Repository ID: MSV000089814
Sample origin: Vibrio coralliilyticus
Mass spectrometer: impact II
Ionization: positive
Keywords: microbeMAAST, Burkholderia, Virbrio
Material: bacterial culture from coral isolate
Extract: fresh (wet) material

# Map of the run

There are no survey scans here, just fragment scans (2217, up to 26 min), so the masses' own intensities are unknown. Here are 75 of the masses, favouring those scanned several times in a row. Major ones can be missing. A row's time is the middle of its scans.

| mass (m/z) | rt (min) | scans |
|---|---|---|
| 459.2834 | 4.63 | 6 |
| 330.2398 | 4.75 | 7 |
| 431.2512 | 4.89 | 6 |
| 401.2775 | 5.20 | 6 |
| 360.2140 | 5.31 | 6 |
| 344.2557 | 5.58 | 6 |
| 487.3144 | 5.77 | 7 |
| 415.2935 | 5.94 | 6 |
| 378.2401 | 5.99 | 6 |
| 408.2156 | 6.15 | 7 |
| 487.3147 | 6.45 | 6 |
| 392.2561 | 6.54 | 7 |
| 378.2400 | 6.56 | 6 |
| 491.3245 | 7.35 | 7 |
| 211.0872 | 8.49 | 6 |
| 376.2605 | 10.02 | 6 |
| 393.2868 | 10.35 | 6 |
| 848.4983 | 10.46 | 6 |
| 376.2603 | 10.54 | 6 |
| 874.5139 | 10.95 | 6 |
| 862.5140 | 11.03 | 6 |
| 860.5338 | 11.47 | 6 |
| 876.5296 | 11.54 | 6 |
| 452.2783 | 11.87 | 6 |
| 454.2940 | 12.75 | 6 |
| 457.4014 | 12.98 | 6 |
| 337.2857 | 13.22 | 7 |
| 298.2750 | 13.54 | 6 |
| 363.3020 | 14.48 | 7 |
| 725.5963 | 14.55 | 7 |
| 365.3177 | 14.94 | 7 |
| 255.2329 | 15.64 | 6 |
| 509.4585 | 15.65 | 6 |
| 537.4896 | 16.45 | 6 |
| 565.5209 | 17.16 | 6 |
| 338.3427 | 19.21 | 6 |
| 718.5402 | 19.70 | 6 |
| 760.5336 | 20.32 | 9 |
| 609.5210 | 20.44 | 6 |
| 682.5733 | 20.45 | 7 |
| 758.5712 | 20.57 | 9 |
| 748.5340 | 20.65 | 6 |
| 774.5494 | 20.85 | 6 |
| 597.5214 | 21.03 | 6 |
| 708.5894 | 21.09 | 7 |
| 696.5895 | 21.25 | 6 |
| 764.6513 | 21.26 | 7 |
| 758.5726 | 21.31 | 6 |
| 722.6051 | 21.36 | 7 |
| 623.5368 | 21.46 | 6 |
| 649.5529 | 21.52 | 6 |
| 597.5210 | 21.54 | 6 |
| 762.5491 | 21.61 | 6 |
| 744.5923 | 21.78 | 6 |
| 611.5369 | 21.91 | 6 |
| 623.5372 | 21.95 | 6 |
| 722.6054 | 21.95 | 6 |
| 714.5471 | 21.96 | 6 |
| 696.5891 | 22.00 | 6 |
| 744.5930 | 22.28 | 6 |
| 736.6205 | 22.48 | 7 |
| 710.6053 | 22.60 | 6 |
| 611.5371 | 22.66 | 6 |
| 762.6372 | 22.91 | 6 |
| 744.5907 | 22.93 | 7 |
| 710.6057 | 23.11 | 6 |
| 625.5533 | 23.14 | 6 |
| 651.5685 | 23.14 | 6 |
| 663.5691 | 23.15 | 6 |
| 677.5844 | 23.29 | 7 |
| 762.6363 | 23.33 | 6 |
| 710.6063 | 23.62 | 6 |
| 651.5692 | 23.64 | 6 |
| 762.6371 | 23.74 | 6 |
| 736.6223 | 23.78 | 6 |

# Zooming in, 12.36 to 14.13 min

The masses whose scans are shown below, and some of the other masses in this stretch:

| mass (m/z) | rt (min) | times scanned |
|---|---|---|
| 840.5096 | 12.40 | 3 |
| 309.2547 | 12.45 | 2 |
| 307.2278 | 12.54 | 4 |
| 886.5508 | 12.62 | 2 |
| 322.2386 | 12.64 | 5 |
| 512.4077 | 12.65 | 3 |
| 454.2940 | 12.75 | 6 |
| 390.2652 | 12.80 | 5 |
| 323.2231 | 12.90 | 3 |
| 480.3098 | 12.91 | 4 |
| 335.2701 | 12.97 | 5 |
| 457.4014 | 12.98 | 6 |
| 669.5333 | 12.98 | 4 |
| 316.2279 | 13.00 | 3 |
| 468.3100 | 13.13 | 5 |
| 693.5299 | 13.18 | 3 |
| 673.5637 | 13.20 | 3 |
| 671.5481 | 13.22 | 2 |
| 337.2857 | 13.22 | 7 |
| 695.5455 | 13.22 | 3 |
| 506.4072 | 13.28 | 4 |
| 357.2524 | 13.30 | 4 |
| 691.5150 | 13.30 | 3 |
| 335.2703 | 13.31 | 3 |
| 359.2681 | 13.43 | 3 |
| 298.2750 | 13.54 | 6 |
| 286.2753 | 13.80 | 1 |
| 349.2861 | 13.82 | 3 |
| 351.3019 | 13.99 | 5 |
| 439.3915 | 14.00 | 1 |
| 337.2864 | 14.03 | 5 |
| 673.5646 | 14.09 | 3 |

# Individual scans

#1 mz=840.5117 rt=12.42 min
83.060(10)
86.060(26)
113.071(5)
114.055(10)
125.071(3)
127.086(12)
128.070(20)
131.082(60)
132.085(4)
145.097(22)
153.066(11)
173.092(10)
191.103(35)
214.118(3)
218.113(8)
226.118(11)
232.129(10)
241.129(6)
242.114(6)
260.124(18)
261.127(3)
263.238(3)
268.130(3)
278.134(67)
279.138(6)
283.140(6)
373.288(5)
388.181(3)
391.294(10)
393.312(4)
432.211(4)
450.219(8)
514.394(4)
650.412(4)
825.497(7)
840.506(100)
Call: By mass alone: 173.092 C7H13N2O3+, 153.066 C7H9N2O2+, 145.097 C6H13N2O2+, 131.082 C5H11N2O2+, 114.055 C5H8NO2+, 113.071 C5H9N2O+, 86.060 C4H8NO+, 83.060 C4H7N2+.

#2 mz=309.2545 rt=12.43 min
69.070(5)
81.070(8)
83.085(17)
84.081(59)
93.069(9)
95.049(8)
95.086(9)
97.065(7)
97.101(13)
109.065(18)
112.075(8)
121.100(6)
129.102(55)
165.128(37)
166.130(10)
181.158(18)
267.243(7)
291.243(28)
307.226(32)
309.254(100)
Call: [M+H]+ of C18H32N2O2; a weak lead is N-[(3S)-2-oxoazepan-3-yl]dodec-2-enamide, CCCCCCCCCC=CC(=O)NC1CCCCNC1=O or something close to it. Class: Carboxylic acids and derivatives.
Assigned peaks:
  69.070 = C5H9+
  81.070 = C6H9+
  83.085 = C6H11+
  84.081 = C5H10N+
  93.069 = C7H9+
  95.049 = C6H7O+
  95.086 = C7H11+
  97.065 = C6H9O+
  97.101 = C7H13+
  109.065 = C7H9O+
  112.075 = C6H10NO+
  121.100 = C9H13+
  129.102 = C6H13N2O+
  165.128 = C11H17O+
  181.158 = C12H21O+
  267.243 = C16H31N2O+
  291.243 = C18H31N2O+
  309.254 = C18H33N2O2+ precursor

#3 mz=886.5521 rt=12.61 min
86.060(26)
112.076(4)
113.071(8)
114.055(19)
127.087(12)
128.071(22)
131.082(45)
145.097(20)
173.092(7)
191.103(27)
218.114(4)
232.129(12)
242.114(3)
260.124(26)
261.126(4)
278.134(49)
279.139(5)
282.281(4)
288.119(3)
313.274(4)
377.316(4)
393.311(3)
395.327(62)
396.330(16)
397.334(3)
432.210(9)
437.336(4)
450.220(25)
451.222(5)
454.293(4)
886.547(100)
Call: By mass alone: 145.097 C6H13N2O2+, 131.082 C5H11N2O2+, 128.071 C6H10NO2+, 127.087 C6H11N2O+, 114.055 C5H8NO2+, 113.071 C5H9N2O+, 112.076 C6H10NO+, 86.060 C4H8NO+.

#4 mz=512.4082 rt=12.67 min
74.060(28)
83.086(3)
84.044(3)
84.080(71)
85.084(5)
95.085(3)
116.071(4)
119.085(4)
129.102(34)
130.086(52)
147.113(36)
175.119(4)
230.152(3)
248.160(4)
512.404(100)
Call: Tentative composition C28H54N3O5+. Class: Carboxylic acids and derivatives.
Assigned peaks:
  74.060 = C3H8NO+
  83.086 = C6H11+
  84.044 = C4H6NO+
  84.080 = C5H10N+
  95.085 = C7H11+
  116.071 = C5H10NO2+
  119.085 = C9H11+
  129.102 = C6H13N2O+
  130.086 = C6H12NO2+
  147.113 = C6H15N2O2+
  248.160 = C10H22N3O4+
  512.404 = C28H54N3O5+ precursor

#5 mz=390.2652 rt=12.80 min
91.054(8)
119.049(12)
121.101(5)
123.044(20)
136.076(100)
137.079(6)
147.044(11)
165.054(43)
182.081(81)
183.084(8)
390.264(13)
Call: Tentatively the lipid FA 14:1 amide of tyrosine (C23H35NO4, [M+H]+).
Assigned peaks:
  91.054 = C7H7+
  119.049 = C8H7O+
  121.101 = C9H13+
  123.044 = C7H7O2+
  136.076 = C8H10NO+
  147.044 = C9H7O2+
  165.054 = C9H9O3+
  182.081 = C9H12NO3+
  390.264 = C23H36NO4+ precursor

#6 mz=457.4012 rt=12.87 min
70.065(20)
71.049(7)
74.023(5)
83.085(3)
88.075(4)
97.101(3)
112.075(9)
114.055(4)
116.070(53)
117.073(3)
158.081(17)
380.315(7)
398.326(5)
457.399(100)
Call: Candidate ion formulas, none certain: C26H53N2O4+, score 0.56. The first would be C26H52N2O4 as [M+H]+. If C26H53N2O4+: fragment formulas: 398.326 C23H44NO4+, 380.315 C23H42NO3+, 158.081 C7H12NO3+, 116.070 C5H10NO2+, 114.055 C5H8NO2+, 112.075 C6H10NO+, 97.101 C7H13+, 88.075 C4H10NO+, 83.085 C6H11+, 74.023 C2H4NO2+, 71.049 C4H7O+, 70.065 C4H8N+.

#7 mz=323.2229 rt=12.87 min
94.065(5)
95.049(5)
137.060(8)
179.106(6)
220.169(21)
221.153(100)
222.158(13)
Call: Tentative composition C19H31O4+.
Assigned peaks:
  95.049 = C6H7O+
  137.060 = C8H9O2+
  179.106 = C11H15O2+
  221.153 = C14H21O2+

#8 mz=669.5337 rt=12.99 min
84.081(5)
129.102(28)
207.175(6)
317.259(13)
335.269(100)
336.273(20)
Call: Tentative composition C40H69N4O4+.
Assigned peaks:
  84.081 = C5H10N+
  129.102 = C6H13N2O+
  207.175 = C14H23O+
  317.259 = C20H33N2O+
  335.269 = C20H35N2O2+

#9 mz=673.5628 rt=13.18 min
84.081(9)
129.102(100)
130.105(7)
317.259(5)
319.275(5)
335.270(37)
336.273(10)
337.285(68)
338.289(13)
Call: Tentative composition C40H73N4O4+. Class: Carboxylic acids and derivatives.
Assigned peaks:
  84.081 = C5H10N+
  129.102 = C6H13N2O+
  317.259 = C20H33N2O+
  319.275 = C20H35N2O+
  335.270 = C20H35N2O2+
  337.285 = C20H37N2O2+

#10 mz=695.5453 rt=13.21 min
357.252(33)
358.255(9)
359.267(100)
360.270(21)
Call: Tentative composition C40H72N4NaO4+.

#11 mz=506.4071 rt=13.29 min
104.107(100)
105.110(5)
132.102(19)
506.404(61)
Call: By mass alone: 132.102 C6H14NO2+, 104.107 C5H14NO+. Often a marker: 104.107 (choline); isomers are possible. Candidate ion formulas, none certain: C27H56NO7+, score 0.81.

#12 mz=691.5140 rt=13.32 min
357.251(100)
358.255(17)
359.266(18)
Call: Candidate ion formulas, none certain: C36H71N2O10+, score 0.10.

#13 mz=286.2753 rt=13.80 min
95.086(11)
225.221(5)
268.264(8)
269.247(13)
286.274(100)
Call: [M+H]+ of C17H35NO2; probably Pentadecanoyl Ethanolamide, CCCCCCCCCCCCCCC(=O)NCCO or a near isomer.
Chance of each structure for C17H35NO2 [M+H]+:
  Pentadecanoyl Ethanolamide, CCCCCCCCCCCCCCC(=O)NCCO: 0.11
  none of these: 0.89
Assigned peaks:
  95.086 = C7H11+
  225.221 = C15H29O+
  268.264 = C17H34NO+
  269.247 = C17H33O2+
  286.274 = C17H36NO2+ precursor

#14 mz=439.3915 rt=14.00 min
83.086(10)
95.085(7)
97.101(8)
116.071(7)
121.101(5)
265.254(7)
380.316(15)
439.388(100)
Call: Tentative composition C26H51N2O3+.
Assigned peaks:
  83.086 = C6H11+
  95.085 = C7H11+
  97.101 = C7H13+
  116.071 = C5H10NO2+
  121.101 = C9H13+
  380.316 = C23H42NO3+
  439.388 = C26H51N2O3+ precursor

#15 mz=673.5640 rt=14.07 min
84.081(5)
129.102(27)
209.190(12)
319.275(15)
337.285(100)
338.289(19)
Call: Tentative composition C40H73N4O4+. Class: Carboxylic acids and derivatives.
Assigned peaks:
  84.081 = C5H10N+
  129.102 = C6H13N2O+
  209.190 = C14H25O+
  319.275 = C20H35N2O+
  337.285 = C20H37N2O2+

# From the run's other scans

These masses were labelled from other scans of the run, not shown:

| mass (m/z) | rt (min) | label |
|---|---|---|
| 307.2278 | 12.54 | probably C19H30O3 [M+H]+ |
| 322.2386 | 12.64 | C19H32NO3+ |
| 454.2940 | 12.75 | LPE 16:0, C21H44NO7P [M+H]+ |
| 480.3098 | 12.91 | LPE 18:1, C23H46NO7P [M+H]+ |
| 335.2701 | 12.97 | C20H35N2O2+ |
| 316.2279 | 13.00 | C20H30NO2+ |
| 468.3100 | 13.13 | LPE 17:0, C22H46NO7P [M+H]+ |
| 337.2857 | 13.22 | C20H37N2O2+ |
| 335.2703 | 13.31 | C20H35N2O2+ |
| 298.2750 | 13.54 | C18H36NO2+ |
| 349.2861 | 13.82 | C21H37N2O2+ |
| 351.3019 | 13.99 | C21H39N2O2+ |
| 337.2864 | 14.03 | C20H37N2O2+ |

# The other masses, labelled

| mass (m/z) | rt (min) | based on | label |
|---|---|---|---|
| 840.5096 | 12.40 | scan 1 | not assigned |
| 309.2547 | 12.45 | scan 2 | tentatively N-[(3S)-2-oxoazepan-3-yl]dodec-2-enamide or an isomer, C18H32N2O2 [M+H]+ |
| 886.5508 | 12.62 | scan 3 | not assigned |
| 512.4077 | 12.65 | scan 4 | tentatively C28H54N3O5+ |
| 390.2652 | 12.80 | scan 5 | tentatively FA 14:1 amide of tyrosine, C23H35NO4 [M+H]+ |
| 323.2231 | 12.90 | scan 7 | tentatively C19H31O4+ |
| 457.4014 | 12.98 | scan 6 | not assigned |
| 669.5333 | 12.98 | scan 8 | tentatively C40H69N4O4+ |
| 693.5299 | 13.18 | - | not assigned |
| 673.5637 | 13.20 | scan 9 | tentatively C40H73N4O4+ |
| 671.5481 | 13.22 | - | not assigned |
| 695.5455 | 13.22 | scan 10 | tentatively C40H72N4NaO4+ |
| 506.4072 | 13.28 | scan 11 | not assigned |
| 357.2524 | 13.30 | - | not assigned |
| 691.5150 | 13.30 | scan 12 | not assigned |
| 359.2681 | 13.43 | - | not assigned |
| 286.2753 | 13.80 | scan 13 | likely Pentadecanoyl Ethanolamide or an isomer, C17H35NO2 [M+H]+ |
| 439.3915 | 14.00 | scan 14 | tentatively C26H51N2O3+ |
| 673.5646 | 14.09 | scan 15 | tentatively C40H73N4O4+ |